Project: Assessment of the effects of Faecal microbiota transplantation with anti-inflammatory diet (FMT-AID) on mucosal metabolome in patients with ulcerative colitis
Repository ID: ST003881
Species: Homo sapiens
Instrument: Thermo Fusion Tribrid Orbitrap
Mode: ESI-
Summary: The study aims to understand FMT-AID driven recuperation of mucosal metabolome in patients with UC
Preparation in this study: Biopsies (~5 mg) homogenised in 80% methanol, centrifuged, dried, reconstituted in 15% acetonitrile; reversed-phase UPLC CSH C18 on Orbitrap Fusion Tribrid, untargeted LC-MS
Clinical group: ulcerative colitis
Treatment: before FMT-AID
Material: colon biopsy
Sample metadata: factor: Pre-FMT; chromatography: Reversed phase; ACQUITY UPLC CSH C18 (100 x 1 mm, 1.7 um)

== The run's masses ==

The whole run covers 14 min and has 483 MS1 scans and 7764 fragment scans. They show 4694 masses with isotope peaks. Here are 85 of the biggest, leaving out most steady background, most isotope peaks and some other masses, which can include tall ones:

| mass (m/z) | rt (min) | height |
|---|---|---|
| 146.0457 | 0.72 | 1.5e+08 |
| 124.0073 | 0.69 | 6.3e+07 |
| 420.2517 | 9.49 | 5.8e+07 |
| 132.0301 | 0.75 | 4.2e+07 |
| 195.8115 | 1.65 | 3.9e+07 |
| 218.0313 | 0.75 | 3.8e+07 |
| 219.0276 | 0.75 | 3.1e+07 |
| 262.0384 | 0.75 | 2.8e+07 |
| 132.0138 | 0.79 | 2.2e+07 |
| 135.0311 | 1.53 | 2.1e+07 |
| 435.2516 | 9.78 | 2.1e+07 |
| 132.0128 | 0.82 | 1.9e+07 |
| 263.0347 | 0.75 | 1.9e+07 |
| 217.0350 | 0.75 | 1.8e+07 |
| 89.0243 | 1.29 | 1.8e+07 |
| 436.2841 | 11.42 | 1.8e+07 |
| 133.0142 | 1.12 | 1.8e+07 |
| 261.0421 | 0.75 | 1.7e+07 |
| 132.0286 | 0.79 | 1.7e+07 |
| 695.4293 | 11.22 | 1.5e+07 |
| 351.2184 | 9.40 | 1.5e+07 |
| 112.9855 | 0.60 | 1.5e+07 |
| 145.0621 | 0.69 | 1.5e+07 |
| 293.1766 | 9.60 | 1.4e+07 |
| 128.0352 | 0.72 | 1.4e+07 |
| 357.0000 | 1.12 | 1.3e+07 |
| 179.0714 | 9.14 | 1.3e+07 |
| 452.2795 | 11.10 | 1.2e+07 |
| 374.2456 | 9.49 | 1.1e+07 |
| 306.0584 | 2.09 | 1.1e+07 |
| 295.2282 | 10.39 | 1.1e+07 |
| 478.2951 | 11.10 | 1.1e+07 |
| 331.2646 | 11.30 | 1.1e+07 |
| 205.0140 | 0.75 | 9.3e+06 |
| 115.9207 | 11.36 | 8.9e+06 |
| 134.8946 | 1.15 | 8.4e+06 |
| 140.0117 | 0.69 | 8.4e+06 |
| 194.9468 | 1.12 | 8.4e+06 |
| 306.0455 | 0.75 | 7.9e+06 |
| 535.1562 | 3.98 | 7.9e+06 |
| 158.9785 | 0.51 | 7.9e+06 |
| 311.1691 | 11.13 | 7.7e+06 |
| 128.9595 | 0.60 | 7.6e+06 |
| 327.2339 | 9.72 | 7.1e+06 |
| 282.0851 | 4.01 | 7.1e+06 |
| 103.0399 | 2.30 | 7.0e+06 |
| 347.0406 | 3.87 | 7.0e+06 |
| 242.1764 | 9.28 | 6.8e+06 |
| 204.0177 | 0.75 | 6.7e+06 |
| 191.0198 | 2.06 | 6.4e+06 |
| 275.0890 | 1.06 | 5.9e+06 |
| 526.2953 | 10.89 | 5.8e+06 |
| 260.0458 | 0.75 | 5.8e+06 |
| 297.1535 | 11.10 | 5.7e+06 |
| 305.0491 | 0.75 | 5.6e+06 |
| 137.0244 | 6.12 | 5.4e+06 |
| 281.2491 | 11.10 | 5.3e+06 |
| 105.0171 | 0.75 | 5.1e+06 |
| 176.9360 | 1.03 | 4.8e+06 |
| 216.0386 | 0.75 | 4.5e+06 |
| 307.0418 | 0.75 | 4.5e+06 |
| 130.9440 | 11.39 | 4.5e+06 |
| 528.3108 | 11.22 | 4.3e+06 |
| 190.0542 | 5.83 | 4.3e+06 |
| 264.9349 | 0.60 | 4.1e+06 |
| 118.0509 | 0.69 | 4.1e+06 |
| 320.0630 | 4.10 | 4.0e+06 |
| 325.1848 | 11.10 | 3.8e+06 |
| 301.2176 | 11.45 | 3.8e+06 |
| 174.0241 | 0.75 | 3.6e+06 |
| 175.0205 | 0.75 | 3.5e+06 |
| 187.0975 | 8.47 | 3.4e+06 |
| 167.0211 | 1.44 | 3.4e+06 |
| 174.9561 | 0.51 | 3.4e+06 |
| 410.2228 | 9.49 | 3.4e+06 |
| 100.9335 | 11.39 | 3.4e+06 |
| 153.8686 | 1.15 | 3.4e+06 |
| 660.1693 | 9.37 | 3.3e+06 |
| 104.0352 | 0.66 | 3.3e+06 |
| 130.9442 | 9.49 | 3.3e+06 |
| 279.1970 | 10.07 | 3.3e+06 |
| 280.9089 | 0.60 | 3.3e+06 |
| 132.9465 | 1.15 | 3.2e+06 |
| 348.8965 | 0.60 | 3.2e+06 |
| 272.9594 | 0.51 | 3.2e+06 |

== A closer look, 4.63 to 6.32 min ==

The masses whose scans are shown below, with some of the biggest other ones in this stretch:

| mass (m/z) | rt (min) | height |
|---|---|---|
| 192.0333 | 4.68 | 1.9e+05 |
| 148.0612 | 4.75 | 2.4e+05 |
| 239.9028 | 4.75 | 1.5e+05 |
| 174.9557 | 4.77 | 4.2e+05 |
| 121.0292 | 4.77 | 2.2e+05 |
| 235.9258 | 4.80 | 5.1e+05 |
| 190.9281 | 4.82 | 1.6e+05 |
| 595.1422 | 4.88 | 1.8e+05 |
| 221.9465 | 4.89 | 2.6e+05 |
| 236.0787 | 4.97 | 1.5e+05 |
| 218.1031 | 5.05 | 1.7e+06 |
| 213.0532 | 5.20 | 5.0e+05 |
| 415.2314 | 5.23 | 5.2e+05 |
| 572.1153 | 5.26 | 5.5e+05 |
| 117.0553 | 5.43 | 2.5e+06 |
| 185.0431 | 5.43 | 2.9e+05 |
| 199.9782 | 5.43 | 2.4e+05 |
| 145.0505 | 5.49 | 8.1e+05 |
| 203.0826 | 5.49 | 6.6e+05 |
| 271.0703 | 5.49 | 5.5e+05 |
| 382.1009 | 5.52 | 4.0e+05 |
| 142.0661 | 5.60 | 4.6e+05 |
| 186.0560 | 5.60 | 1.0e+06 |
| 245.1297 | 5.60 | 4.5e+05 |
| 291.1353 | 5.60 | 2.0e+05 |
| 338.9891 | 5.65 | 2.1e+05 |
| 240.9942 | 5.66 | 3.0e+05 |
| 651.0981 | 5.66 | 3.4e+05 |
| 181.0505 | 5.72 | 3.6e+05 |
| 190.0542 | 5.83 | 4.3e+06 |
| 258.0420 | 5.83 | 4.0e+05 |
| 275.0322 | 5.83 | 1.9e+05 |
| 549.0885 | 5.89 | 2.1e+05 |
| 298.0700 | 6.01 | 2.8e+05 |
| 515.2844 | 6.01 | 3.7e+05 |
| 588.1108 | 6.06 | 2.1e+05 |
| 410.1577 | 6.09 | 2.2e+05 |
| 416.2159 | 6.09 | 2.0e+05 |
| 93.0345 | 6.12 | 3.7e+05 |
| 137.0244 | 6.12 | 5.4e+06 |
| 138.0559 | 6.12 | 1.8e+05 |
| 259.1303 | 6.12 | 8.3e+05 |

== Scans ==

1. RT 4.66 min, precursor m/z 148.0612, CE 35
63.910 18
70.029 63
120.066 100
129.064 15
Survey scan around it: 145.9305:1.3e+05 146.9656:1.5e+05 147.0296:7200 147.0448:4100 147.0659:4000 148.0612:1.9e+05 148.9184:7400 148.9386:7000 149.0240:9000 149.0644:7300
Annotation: Ion formula C5H10NO4-; adduct and structure open. This scan alone may not settle the call.
Annotated peaks:
120.066 C4H10NO3- (loss of CO)
70.029 C3H4NO- (loss of C2H6O3)

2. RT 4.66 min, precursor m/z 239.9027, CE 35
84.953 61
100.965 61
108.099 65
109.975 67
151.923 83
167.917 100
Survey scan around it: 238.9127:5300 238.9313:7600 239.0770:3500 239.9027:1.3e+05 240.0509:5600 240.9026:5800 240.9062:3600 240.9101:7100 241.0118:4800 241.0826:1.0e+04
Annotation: Likely inorganic or metal-containing ion.

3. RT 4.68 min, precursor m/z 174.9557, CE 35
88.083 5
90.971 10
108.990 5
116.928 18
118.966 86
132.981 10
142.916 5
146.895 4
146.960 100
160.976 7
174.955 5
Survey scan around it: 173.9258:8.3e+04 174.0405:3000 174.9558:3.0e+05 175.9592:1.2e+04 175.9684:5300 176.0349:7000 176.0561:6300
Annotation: Probably not a sample metabolite as such: calcium adduct ion, CaC3H3O6-.

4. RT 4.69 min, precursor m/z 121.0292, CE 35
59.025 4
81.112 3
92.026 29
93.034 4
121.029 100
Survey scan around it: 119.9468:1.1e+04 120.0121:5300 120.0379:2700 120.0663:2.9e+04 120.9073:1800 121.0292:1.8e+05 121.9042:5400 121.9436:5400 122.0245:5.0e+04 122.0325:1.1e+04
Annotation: Tentatively 4-hydroxybenzaldehyde, O=Cc1ccc(O)cc1 or a related isomer (C7H6O2, [M-H]-).
Annotated peaks:
121.029 C7H5O2- (precursor)
93.034 C6H5O- (loss of CO)
92.026 C6H4O-•
Chance of each structure for C7H6O2 [M-H]-:
4-hydroxybenzaldehyde, O=Cc1ccc(O)cc1, p=41%
something else, p=59%

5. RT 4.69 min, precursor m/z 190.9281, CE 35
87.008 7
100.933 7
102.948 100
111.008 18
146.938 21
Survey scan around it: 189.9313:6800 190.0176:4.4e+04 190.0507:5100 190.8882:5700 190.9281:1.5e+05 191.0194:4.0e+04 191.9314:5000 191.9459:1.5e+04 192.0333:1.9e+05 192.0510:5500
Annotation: Likely inorganic or metal-containing ion.

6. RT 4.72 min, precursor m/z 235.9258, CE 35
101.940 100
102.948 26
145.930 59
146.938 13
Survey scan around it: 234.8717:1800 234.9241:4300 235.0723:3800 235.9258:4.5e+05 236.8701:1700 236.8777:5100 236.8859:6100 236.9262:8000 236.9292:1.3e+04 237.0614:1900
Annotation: Likely inorganic or metal-containing ion.

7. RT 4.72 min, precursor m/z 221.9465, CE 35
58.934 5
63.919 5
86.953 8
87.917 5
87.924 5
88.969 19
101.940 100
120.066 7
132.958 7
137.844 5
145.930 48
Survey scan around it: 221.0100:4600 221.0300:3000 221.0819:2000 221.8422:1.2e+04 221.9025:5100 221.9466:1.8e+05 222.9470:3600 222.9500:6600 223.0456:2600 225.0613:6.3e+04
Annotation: Likely inorganic or metal-containing ion.

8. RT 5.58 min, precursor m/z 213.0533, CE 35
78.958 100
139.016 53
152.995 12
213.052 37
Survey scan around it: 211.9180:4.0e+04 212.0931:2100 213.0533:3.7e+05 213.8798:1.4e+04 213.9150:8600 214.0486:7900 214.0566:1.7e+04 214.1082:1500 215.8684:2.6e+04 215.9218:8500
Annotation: Ion formula C6H14O6P-; adduct and structure open.
Annotated peaks:
213.052 C6H14O6P- (precursor)
152.995 C3H6O5P- (loss of C3H8O)
139.016 C3H8O4P- (loss of C3H6O2)
78.958 O3P-

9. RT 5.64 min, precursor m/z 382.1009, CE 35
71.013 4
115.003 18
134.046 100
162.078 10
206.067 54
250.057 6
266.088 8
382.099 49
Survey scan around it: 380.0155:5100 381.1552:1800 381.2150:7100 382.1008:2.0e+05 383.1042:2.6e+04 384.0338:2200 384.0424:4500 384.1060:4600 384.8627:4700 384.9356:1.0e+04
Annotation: Level 2: S-N6-succinyladenosine | C14H17N5O8 | [M-H]- | O=C(O)CC(Nc1ncnc2c1ncn2C1OC(CO)C(O)C1O)C(=O)O.
Annotated peaks:
382.099 C14H16N5O8- (precursor)
250.057 C9H8N5O4- from *n1cnc2c(NC(CC(=O)O)C(=O)O)ncnc21
206.067 C8H8N5O2-
162.078 C7H8N5-
134.046 C5H4N5- deprotonated adenine
115.003 C4H3O4- from *C(CC(=O)O)C(=O)O
71.013 C3H3O2-

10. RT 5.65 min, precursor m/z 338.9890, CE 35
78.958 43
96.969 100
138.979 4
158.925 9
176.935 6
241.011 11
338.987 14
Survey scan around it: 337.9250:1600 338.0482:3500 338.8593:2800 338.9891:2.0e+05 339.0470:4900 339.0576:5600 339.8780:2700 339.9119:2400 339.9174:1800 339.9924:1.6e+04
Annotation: Ion C6H13O12P2-, likely [M-H]- of C6H14O12P2; structure open. Class: Organooxygen compounds.
Annotated peaks:
338.987 C6H13O12P2- (precursor)
241.011 C6H10O8P- (loss of H3PO4)
138.979 C2H4O5P-
96.969 H2O4P-
78.958 O3P-

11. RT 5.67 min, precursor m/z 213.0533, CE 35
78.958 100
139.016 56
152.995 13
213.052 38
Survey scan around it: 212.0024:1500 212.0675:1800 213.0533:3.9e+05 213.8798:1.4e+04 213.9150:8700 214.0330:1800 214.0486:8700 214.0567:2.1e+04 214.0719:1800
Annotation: Ion formula C6H14O6P-; adduct and structure open.
Annotated peaks:
213.052 C6H14O6P- (precursor)
152.995 C3H6O5P- (loss of C3H8O)
139.016 C3H8O4P- (loss of C3H6O2)
78.958 O3P-

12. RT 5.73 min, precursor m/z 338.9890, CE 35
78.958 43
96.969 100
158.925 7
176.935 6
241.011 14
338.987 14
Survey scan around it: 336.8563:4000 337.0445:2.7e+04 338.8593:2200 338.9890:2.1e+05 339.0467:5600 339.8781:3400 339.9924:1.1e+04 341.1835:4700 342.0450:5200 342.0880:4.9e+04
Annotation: Ion C6H13O12P2-, likely [M-H]- of C6H14O12P2; structure open. Class: Organooxygen compounds.
Annotated peaks:
338.987 C6H13O12P2- (precursor)
241.011 C6H10O8P- (loss of H3PO4)
96.969 H2O4P-
78.958 O3P-

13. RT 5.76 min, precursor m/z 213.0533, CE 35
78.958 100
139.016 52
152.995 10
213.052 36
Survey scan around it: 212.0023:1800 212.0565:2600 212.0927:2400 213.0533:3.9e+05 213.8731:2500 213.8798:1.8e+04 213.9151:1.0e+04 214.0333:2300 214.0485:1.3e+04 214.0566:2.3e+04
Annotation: Ion formula C6H14O6P-; adduct and structure open.
Annotated peaks:
213.052 C6H14O6P- (precursor)
152.995 C3H6O5P- (loss of C3H8O)
139.016 C3H8O4P- (loss of C3H6O2)
78.958 O3P-

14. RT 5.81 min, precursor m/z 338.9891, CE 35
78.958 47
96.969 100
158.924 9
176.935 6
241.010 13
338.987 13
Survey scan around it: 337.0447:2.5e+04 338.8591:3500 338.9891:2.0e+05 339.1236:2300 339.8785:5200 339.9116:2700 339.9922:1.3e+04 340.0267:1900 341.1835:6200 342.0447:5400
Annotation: Ion C6H13O12P2-, likely [M-H]- of C6H14O12P2; structure open. Class: Organooxygen compounds.
Annotated peaks:
338.987 C6H13O12P2- (precursor)
241.010 C6H10O8P- (loss of H3PO4)
96.969 H2O4P-
78.958 O3P-

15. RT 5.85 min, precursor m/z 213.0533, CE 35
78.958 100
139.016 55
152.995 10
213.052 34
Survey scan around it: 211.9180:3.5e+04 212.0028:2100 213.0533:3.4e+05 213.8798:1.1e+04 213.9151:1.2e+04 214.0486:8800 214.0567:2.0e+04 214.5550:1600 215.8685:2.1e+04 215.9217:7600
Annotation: Ion formula C6H14O6P-; adduct and structure open.
Annotated peaks:
213.052 C6H14O6P- (precursor)
152.995 C3H6O5P- (loss of C3H8O)
139.016 C3H8O4P- (loss of C3H6O2)
78.958 O3P-

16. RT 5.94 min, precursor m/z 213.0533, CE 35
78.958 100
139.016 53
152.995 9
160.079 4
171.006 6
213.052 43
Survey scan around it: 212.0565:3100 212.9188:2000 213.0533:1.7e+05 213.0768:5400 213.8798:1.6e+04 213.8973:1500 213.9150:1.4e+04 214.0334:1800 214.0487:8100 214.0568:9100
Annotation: Ion formula C6H14O6P-; adduct and structure open.
Annotated peaks:
213.052 C6H14O6P- (precursor)
171.006 C3H8O6P- (loss of C3H6)
152.995 C3H6O5P- (loss of C3H8O)
139.016 C3H8O4P- (loss of C3H6O2)
78.958 O3P-

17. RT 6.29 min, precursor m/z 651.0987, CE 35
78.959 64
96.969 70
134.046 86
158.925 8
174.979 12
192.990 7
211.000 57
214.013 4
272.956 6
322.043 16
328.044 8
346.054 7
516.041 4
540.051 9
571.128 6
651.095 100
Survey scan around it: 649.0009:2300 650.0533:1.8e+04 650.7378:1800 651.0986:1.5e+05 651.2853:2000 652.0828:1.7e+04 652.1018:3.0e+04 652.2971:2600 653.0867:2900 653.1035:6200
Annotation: Ion C19H25N8O14P2-, likely [M-H]- of C19H26N8O14P2; structure open. Class: Pyrimidine nucleotides.
Annotated peaks:
651.095 C19H25N8O14P2- (precursor)
571.128 C19H24N8O11P- (loss of HPO3)
211.000 C5H8O7P-
192.990 C5H6O6P-
174.979 C5H4O5P-
134.046 C5H4N5-
96.969 H2O4P-
78.959 O3P-
Chance of each structure for C19H26N8O14P2 [M-H]-:
Nc1ccn(C2OC(COP(=O)(O)OC3C(CO)OC(n4cnc5c(N)ncnc54)C3O)C(OP(=O)(O)O)C2O)c(=O)n1, p=17%
Nc1ccn(C2OC(COP(=O)(O)OC3C(COP(=O)(O)O)OC(n4cnc5c(N)ncnc54)C3O)C(O)C2O)c(=O)n1, p=6%
Nc1ccn(C2OC(CO)C(OP(=O)(O)OCC3OC(n4cnc5c(N)ncnc54)C(O)C3OP(=O)(O)O)C2O)c(=O)n1 (in silico), p=5%
Nc1ccn(C2OC(COP(=O)(O)OC3C(CO)OC(n4cnc5c(N)ncnc54)C3OP(=O)(O)O)C(O)C2O)c(=O)n1, p=4%
something else, p=68%

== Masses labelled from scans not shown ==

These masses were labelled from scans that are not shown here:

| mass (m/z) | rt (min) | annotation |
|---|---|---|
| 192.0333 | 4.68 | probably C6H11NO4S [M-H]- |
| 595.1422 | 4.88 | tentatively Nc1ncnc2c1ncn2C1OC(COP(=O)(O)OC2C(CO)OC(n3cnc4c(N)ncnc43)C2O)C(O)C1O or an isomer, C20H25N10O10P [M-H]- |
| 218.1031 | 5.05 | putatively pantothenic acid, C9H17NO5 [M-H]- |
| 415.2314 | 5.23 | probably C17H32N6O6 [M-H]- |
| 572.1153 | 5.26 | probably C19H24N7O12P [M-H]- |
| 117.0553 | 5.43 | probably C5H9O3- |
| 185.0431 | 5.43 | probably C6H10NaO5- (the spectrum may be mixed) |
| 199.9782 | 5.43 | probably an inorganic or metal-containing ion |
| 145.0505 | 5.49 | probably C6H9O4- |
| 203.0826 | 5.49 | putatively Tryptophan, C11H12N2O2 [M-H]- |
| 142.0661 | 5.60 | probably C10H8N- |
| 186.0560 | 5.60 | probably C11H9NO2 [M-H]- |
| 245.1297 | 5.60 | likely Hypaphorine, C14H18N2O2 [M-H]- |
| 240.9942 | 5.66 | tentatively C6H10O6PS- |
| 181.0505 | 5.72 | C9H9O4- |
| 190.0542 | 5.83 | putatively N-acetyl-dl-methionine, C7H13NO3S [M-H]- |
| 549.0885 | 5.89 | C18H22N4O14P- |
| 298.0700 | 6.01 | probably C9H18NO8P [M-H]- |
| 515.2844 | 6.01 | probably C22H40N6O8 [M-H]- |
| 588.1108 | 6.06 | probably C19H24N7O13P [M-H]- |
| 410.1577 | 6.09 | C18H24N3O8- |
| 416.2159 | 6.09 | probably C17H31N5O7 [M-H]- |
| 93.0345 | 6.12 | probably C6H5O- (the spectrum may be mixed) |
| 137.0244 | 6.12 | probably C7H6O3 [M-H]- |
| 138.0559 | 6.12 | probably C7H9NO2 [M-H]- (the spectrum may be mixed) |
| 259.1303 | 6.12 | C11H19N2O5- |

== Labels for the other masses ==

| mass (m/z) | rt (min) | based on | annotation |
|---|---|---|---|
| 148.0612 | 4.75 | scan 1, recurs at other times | probably C5H10NO4- (perhaps background, or a peak's tail) |
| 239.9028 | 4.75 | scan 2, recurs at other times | probably an inorganic or metal-containing ion (perhaps background, or a peak's tail) |
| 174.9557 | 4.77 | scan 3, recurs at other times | probably a calcium adduct ion (perhaps background, or a peak's tail) |
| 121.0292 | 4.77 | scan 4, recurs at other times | tentatively 4-hydroxybenzaldehyde or an isomer, C7H6O2 [M-H]- (perhaps background, or a peak's tail) |
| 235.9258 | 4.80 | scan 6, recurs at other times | probably an inorganic or metal-containing ion (perhaps background, or a peak's tail) |
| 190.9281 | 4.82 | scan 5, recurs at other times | probably an inorganic or metal-containing ion (perhaps background, or a peak's tail) |
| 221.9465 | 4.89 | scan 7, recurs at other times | probably an inorganic or metal-containing ion (perhaps background, or a peak's tail) |
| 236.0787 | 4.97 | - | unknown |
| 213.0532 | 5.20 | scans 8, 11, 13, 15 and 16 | C6H14O6P- |
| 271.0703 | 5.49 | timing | probably [M-H+HCOONa]- of the molecule that gives 203.0826 (putatively Tryptophan) |
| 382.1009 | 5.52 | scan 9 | putatively S-N6-succinyladenosine, C14H17N5O8 [M-H]- |
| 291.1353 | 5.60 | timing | probably [M+HCOO]- of the molecule that gives 245.1297 (likely Hypaphorine) |
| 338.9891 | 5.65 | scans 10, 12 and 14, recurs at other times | probably C6H14O12P2 [M-H]- (perhaps background, or a peak's tail) |
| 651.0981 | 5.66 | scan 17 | probably C19H26N8O14P2 [M-H]- |
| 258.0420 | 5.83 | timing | probably [M-H+HCOONa]- of the molecule that gives 190.0542 (putatively N-acetyl-dl-methionine) |
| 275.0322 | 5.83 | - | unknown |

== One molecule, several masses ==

- At 5.49 min, 2 masses probably come from one molecule, putatively Tryptophan (C11H12N2O2): 203.0826 [M-H]- and 271.0703 [M-H+HCOONa]-.
- At 5.60 min, 2 masses probably come from one molecule, likely Hypaphorine (C14H18N2O2): 245.1297 [M-H]- and 291.1353 [M+HCOO]-.
- At 5.83 min, 2 masses probably come from one molecule, putatively N-acetyl-dl-methionine (C7H13NO3S): 190.0542 [M-H]- and 258.0420 [M-H+HCOONa]-.